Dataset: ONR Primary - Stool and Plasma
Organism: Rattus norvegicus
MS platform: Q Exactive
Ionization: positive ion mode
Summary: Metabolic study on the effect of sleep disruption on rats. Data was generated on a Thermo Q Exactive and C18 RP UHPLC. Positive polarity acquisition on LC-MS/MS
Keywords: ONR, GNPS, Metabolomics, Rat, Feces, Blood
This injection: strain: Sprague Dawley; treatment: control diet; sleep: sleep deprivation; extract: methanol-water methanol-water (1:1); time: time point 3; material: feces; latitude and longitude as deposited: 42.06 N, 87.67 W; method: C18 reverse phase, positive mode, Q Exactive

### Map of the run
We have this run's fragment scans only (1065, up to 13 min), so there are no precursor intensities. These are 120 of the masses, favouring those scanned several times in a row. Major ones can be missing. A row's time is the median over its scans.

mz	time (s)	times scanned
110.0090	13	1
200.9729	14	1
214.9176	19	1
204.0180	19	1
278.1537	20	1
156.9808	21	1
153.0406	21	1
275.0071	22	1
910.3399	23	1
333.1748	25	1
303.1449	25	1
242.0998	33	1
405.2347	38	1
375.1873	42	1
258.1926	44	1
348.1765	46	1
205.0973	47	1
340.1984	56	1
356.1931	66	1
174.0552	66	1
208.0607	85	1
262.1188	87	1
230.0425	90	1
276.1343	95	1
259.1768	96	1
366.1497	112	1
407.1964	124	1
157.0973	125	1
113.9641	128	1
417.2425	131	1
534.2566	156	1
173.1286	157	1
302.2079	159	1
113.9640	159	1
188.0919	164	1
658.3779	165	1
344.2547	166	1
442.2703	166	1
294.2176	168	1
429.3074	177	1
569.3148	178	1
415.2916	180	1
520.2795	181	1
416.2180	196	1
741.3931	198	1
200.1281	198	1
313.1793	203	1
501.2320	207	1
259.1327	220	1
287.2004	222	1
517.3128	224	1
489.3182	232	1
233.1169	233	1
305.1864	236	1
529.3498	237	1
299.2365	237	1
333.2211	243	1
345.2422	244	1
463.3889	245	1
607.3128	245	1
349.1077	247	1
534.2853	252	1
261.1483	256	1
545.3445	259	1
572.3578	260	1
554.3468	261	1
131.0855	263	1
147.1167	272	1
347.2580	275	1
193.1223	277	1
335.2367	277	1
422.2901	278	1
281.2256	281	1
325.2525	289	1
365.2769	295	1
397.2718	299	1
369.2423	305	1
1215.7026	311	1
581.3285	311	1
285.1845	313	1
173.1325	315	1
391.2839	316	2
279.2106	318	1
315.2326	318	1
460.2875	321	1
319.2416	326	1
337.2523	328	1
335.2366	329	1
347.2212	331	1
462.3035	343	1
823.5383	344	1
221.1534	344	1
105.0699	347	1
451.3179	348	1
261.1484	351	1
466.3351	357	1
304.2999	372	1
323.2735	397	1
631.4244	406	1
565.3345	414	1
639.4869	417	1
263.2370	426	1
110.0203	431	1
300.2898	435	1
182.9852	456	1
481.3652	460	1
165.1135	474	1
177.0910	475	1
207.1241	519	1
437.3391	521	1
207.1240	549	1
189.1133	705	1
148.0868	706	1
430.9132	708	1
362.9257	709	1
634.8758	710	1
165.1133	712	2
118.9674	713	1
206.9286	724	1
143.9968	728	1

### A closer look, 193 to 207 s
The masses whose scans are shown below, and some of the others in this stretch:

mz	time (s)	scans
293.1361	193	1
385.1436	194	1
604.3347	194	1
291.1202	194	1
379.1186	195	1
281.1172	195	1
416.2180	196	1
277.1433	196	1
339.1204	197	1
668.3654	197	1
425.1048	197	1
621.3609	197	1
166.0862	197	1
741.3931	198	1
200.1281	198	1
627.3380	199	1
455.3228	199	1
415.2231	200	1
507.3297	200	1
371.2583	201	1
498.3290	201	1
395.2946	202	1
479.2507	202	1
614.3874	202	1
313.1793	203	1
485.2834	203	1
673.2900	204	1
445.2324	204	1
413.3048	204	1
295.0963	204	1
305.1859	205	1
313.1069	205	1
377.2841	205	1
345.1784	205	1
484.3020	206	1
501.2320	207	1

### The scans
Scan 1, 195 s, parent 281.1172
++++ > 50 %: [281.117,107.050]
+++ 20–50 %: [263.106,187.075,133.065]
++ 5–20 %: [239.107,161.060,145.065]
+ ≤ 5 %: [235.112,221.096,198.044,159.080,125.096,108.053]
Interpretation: Ion formula C18H17O3+; adduct and structure open. (p = 1.00).
Peak assignments:
  107.050 = C7H7O+
  133.065 = C9H9O+
  145.065 = C10H9O+
  161.060 = C10H9O2+
  187.075 = C12H11O2+ (loss of C6H6O)
  235.112 = C17H15O+ (loss of CH2O2)
  239.107 = C16H15O2+ (loss of C2H2O)
  263.106 = C18H15O2+ (loss of H2O)
  281.117 = C18H17O3+ precursor

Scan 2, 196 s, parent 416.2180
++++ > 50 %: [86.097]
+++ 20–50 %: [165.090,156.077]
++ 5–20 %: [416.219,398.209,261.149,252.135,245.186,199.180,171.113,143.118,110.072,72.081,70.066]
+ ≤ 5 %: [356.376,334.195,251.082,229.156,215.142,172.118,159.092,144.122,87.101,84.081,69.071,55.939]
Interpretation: Ion C22H30N3O5+, likely [M+H]+ of C22H29N3O5; structure open. (p = 0.77).
Peak assignments:
  69.071 = C5H9+
  70.066 = C4H8N+
  72.081 = C4H10N+
  84.081 = C5H10N+
  86.097 = C5H12N+
  110.072 = C5H8N3+
  143.118 = C7H15N2O+
  156.077 = C6H10N3O2+
  165.090 = C10H13O2+
  171.113 = C8H15N2O2+
  199.180 = C11H23N2O+
  229.156 = C11H21N2O3+
  245.186 = C12H25N2O3+
  252.135 = C12H18N3O3+
  261.149 = C16H21O3+
  416.219 = C22H30N3O5+ precursor

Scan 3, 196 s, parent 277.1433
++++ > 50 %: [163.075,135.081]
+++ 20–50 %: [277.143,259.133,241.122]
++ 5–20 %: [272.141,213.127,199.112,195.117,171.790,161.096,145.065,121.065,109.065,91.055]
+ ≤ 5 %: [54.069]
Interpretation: Ion formula C16H21O4+; adduct and structure open. (p = 0.99).
Peak assignments:
  91.055 = C7H7+
  109.065 = C7H9O+
  121.065 = C8H9O+
  135.081 = C9H11O+
  145.065 = C10H9O+
  161.096 = C11H13O+
  163.075 = C10H11O2+
  195.117 = C15H15+
  199.112 = C14H15O+ (loss of C2H6O3)
  213.127 = C15H17O+ (loss of CH2O2 + H2O)
  241.122 = C16H17O2+ (loss of 2 H2O)
  259.133 = C16H19O3+ (loss of H2O)
  277.143 = C16H21O4+ precursor

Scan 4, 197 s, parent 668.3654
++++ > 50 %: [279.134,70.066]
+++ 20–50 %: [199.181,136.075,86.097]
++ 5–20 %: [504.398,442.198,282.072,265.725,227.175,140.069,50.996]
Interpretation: Ion C35H50N5O8+, likely [M+H]+ of C35H49N5O8; structure open. (p = 0.96). Class: Polypeptides.
Chance of each structure for C35H49N5O8 [M+H]+:
  CCC(C)C(N)C(=O)NC(C(=O)NC(Cc1ccc(O)cc1)C(=O)N1CCCC1C(=O)NC(Cc1ccc(O)cc1)C(=O)O)C(C)CC (in silico) 0.07
  CCC(C)C(NC(=O)C(N)CC(C)C)C(=O)NC(Cc1ccc(O)cc1)C(=O)N1CCCC1C(=O)NC(Cc1ccc(O)cc1)C(=O)O (in silico) 0.05
  other 0.88
Peak assignments:
  70.066 = C4H8N+
  86.097 = C5H12N+
  136.075 = C8H10NO+
  140.069 = C5H8N4O+•
  199.181 = C11H23N2O+
  227.175 = C12H23N2O2+
  279.134 = C14H19N2O4+
  282.072 = C11H12N3O6+
  442.198 = C23H28N3O6+

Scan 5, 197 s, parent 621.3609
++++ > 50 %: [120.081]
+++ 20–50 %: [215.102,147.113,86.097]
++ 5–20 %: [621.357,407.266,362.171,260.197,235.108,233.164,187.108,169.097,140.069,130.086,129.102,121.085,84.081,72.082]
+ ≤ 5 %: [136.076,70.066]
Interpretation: Best ion formula, uncertain: C30H49N6O8+. (p = 0.65).
Peak assignments:
  72.082 = C4H10N+
  84.081 = C5H10N+
  86.097 = C5H12N+
  120.081 = C8H10N+
  129.102 = C6H13N2O+
  130.086 = C6H12NO2+
  136.076 = C8H10NO+
  140.069 = C5H8N4O+•
  147.113 = C6H15N2O2+
  169.097 = C8H13N2O2+
  187.108 = C8H15N2O3+
  215.102 = C9H15N2O4+
  233.164 = C14H21N2O+
  235.108 = C12H15N2O3+
  260.197 = C12H26N3O3+
  362.171 = C18H24N3O5+
  407.266 = C21H35N4O4+
  621.357 = C30H49N6O8+ precursor

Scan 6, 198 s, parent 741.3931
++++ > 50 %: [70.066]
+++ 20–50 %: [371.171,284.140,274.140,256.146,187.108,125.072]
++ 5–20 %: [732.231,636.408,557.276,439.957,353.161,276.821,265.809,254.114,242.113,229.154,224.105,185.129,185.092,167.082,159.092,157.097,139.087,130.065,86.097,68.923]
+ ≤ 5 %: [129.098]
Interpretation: Ion C36H53N8O9+, likely [M+H]+ of C36H52N8O9; structure open. (p = 0.97). Class: Polypeptides.
Peak assignments:
  70.066 = C4H8N+
  86.097 = C5H12N+
  125.072 = C6H9N2O+
  130.065 = C9H8N+
  139.087 = C7H11N2O+
  157.097 = C7H13N2O2+
  159.092 = C10H11N2+
  167.082 = C8H11N2O2+
  185.092 = C8H13N2O3+
  185.129 = C9H17N2O2+
  187.108 = C8H15N2O3+
  256.146 = C17H20O2+•
  274.140 = C11H20N3O5+
  284.140 = C16H18N3O2+

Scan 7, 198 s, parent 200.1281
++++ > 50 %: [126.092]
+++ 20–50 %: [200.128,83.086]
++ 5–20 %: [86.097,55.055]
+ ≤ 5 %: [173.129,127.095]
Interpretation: Ion C10H18NO3+, likely [M+H]+ of C10H17NO3; structure open. (p = 0.96).
Peak assignments:
  55.055 = C4H7+
  83.086 = C6H11+
  86.097 = C5H12N+
  126.092 = C7H12NO+ (loss of C3H6O2)
  200.128 = C10H18NO3+ precursor

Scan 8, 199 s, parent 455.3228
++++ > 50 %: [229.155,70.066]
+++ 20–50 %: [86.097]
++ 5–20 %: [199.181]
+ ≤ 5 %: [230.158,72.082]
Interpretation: Ion formula C23H43N4O5+; adduct and structure open. (p = 1.00). Class: Polypeptides.
Peak assignments:
  70.066 = C4H8N+
  72.082 = C4H10N+
  86.097 = C5H12N+
  199.181 = C11H23N2O+
  229.155 = C11H21N2O3+

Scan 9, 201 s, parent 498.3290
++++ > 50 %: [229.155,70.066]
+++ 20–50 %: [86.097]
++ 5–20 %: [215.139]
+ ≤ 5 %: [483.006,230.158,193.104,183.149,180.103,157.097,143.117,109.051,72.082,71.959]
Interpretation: Tentatively CCC(C)C(N)C(=O)NC(C(=O)N1CCCC1C(=O)NC(C(=O)NC(C)C(=O)O)C(C)C)C(C)C or a related isomer (C24H43N5O6, [M+H]+). (p = 0.51). Class: Polypeptides.
Peak assignments:
  70.066 = C4H8N+
  72.082 = C4H10N+
  86.097 = C5H12N+
  157.097 = C7H13N2O2+
  215.139 = C10H19N2O3+
  229.155 = C11H21N2O3+

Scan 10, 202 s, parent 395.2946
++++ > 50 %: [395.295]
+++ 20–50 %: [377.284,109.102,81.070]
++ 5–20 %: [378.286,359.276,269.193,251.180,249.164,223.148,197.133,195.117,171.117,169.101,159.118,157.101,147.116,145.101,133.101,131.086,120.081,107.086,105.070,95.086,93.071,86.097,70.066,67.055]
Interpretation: The ion is best explained as C27H39O2+.
Peak assignments:
  67.055 = C5H7+
  81.070 = C6H9+
  93.071 = C7H9+
  95.086 = C7H11+
  105.070 = C8H9+
  107.086 = C8H11+
  109.102 = C8H13+
  131.086 = C10H11+
  133.101 = C10H13+
  145.101 = C11H13+
  147.116 = C11H15+
  157.101 = C12H13+
  159.118 = C12H15+
  169.101 = C13H13+
  171.117 = C13H15+
  195.117 = C15H15+
  197.133 = C15H17+
  223.148 = C17H19+
  249.164 = C19H21+
  251.180 = C19H23+
  377.284 = C27H37O+ (loss of H2O)
  395.295 = C27H39O2+ precursor

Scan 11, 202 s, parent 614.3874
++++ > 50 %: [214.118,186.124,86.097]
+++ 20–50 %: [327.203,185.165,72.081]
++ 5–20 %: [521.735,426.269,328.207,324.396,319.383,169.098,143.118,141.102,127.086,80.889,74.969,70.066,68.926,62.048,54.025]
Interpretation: Best ion formula, uncertain: C28H52N7O8+. (p = 0.66).
Chance of each structure for C28H51N7O8 [M+H]+:
  CCC(C)C(NC(=O)C(NC(=O)C(NC(=O)CNC(=O)CNC(=O)C(N)C(C)C)C(C)C)C(C)C)C(=O)NC(C)C(=O)O 0.14
  CC(C)CC(NC(=O)C(NC(=O)C(NC(=O)C(N)CC(N)=O)C(C)C)C(C)C)C(=O)NC(C(=O)NC(C)C(=O)O)C(C)C (in silico) 0.08
  other 0.78
Peak assignments:
  70.066 = C4H8N+
  72.081 = C4H10N+
  86.097 = C5H12N+
  127.086 = C6H11N2O+
  141.102 = C7H13N2O+
  143.118 = C7H15N2O+
  169.098 = C8H13N2O2+
  185.165 = C10H21N2O+
  186.124 = C8H16N3O2+
  214.118 = C9H16N3O3+
  327.203 = C15H27N4O4+

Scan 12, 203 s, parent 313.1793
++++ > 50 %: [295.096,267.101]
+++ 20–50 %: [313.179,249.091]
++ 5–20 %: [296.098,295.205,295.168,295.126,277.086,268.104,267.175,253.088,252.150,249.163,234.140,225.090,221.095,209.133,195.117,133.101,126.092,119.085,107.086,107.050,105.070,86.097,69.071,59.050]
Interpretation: Best ion formula, uncertain: C20H25O3+. Some main peaks are unassigned, so the spectrum may be mixed.

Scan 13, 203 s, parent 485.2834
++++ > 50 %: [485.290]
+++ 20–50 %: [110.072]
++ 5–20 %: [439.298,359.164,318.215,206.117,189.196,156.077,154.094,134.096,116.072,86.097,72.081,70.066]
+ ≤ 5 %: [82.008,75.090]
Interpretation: Best ion formula, uncertain: C27H38N3O5+. What was isolated is the M+1 isotope of that ion. (p = 0.61)

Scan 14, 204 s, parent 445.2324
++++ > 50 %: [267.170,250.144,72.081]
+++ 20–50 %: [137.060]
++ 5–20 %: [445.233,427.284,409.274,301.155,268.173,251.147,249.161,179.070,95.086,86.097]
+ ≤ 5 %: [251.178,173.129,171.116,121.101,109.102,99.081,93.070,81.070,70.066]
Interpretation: [M+H]+ of C24H32N2O6; best candidate, uncertain: JBIR-94, COc1cc(CCC(=O)NCCCCNC(=O)CCc2ccc(O)c(OC)c2)ccc1O. (p = 0.67). Class: Phenols.
Chance of each structure for C24H32N2O6 [M+H]+:
  JBIR-94, COc1cc(CCC(=O)NCCCCNC(=O)CCc2ccc(O)c(OC)c2)ccc1O 0.67
  other 0.33
Peak assignments:
  72.081 = C4H10N+
  81.070 = C6H9+
  86.097 = C5H12N+
  93.070 = C7H9+
  95.086 = C7H11+
  109.102 = C8H13+
  137.060 = C8H9O2+
  179.070 = C10H11O3+
  250.144 = C14H20NO3+
  267.170 = C14H23N2O3+
  301.155 = C17H21N2O3+
  445.233 = C24H33N2O6+ precursor

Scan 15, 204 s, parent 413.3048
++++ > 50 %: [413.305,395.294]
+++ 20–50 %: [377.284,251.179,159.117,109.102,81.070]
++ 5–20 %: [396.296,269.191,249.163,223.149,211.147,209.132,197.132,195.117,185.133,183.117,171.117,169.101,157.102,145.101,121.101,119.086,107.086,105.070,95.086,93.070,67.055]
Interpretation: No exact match. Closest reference: 5beta-Bufol, CC(CCCC(C)(O)CO)C1CCC2C3C(O)CC4CC(O)CCC4(C)C3CC(O)C12C ([M+H-2H2O]+ 417.3363), shifted by -4.0313 (-H4). Ion formula C27H41O3+. The scaffold is a hypothesis.
Peak assignments:
  95.086 = C7H11+
  105.070 = C8H9+
  107.086 = C8H11+
  109.102 = C8H13+
  119.086 = C9H11+
  121.101 = C9H13+
  145.101 = C11H13+
  157.102 = C12H13+
  159.117 = C12H15+
  169.101 = C13H13+
  171.117 = C13H15+
  183.117 = C14H15+
  185.133 = C14H17+
  195.117 = C15H15+
  197.132 = C15H17+
  209.132 = C16H17+
  223.149 = C17H19+
  251.179 = C19H23+
  269.191 = C19H25O+
  377.284 = C27H37O+ (loss of 2 H2O)
  395.294 = C27H39O2+ (loss of H2O)
  413.305 = C27H41O3+ precursor

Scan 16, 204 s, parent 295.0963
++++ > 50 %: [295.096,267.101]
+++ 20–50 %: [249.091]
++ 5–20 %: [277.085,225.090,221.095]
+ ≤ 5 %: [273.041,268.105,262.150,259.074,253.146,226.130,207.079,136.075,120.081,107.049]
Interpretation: Ion formula C18H15O4+; adduct and structure open. (p = 1.00).
Peak assignments:
  107.049 = C7H7O+
  221.095 = C16H13O+ (loss of C2H2O3)
  225.090 = C15H13O2+ (loss of C3H2O2)
  249.091 = C17H13O2+ (loss of CH2O2)
  267.101 = C17H15O3+ (loss of CO)
  277.085 = C18H13O3+ (loss of H2O)
  295.096 = C18H15O4+ precursor

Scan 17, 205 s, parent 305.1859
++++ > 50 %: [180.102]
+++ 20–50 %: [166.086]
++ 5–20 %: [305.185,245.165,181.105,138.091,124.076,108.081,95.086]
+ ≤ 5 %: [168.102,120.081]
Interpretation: Ion formula C17H25N2O3+; adduct and structure open. (p = 0.98).
Peak assignments:
  95.086 = C7H11+
  108.081 = C7H10N+
  124.076 = C7H10NO+
  138.091 = C8H12NO+
  166.086 = C9H12NO2+
  180.102 = C10H14NO2+
  245.165 = C15H21N2O+ (loss of C2H4O2)
  305.185 = C17H25N2O3+ precursor

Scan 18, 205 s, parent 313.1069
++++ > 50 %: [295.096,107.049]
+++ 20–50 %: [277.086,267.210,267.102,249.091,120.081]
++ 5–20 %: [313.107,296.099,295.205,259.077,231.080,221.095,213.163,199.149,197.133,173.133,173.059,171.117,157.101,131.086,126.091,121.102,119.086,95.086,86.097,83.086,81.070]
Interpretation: Level 4: C18H17O5+.
Peak assignments:
  81.070 = C6H9+
  83.086 = C6H11+
  95.086 = C7H11+
  107.049 = C7H7O+
  119.086 = C9H11+
  131.086 = C10H11+
  157.101 = C12H13+
  173.059 = C11H9O2+
  197.133 = C15H17+
  231.080 = C17H11O+
  249.091 = C17H13O2+ (loss of CH2O2 + H2O)
  267.102 = C17H15O3+ (loss of CH2O2)
  277.086 = C18H13O3+ (loss of 2 H2O)
  295.096 = C18H15O4+ (loss of H2O)
  313.107 = C18H17O5+ precursor

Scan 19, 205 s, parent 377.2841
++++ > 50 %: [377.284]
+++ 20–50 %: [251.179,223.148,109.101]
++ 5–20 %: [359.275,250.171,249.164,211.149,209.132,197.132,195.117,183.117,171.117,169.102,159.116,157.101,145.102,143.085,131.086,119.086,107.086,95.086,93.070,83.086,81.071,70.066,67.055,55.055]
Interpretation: Formula only (level 4): ion C27H37O+; adduct uncertain.
Peak assignments:
  55.055 = C4H7+
  67.055 = C5H7+
  81.071 = C6H9+
  83.086 = C6H11+
  93.070 = C7H9+
  95.086 = C7H11+
  107.086 = C8H11+
  109.101 = C8H13+
  119.086 = C9H11+
  131.086 = C10H11+
  143.085 = C11H11+
  145.102 = C11H13+
  157.101 = C12H13+
  159.116 = C12H15+
  169.102 = C13H13+
  171.117 = C13H15+
  183.117 = C14H15+
  195.117 = C15H15+
  197.132 = C15H17+
  211.149 = C16H19+
  223.148 = C17H19+
  249.164 = C19H21+
  251.179 = C19H23+
  359.275 = C27H35+ (loss of H2O)
  377.284 = C27H37O+ precursor

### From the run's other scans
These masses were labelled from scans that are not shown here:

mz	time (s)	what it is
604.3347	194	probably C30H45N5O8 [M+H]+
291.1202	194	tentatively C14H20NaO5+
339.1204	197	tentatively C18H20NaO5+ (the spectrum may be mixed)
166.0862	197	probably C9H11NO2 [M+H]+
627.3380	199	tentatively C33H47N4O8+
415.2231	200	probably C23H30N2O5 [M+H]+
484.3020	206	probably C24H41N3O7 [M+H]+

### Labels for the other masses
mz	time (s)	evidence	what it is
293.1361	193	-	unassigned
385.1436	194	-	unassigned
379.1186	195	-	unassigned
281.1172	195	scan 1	C18H17O3+
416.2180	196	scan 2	probably C22H29N3O5 [M+H]+
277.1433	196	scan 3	C16H21O4+
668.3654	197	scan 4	probably C35H49N5O8 [M+H]+
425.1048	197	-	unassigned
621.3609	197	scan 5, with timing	probably [M+NH4]+ of the molecule that gives 604.3347 (C30H45N5O8)
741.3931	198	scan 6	probably C36H52N8O9 [M+H]+
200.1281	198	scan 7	probably C10H17NO3 [M+H]+
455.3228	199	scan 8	C23H43N4O5+
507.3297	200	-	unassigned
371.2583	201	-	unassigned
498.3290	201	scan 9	tentatively CCC(C)C(N)C(=O)NC(C(=O)N1CCCC1C(=O)NC(C(=O)NC(C)C(=O)O)C(C)C)C(C)C or an isomer, C24H43N5O6 [M+H]+
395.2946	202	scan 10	C27H39O2+
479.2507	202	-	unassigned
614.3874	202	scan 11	tentatively C28H52N7O8+
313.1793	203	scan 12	tentatively C20H25O3+ (the spectrum may be mixed)
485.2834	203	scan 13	perhaps an isotope peak of C27H38N3O5+
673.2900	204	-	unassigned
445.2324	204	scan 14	tentatively JBIR-94, C24H32N2O6 [M+H]+
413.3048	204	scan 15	C27H41O3+
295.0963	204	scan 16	C18H15O4+
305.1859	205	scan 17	C17H25N2O3+
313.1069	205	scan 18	C18H17O5+
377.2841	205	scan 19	C27H37O+
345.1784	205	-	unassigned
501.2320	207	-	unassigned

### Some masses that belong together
- At 194 s, 2 masses probably come from one molecule, C30H45N5O8: 604.3347 [M+H]+ and 621.3609 [M+NH4]+.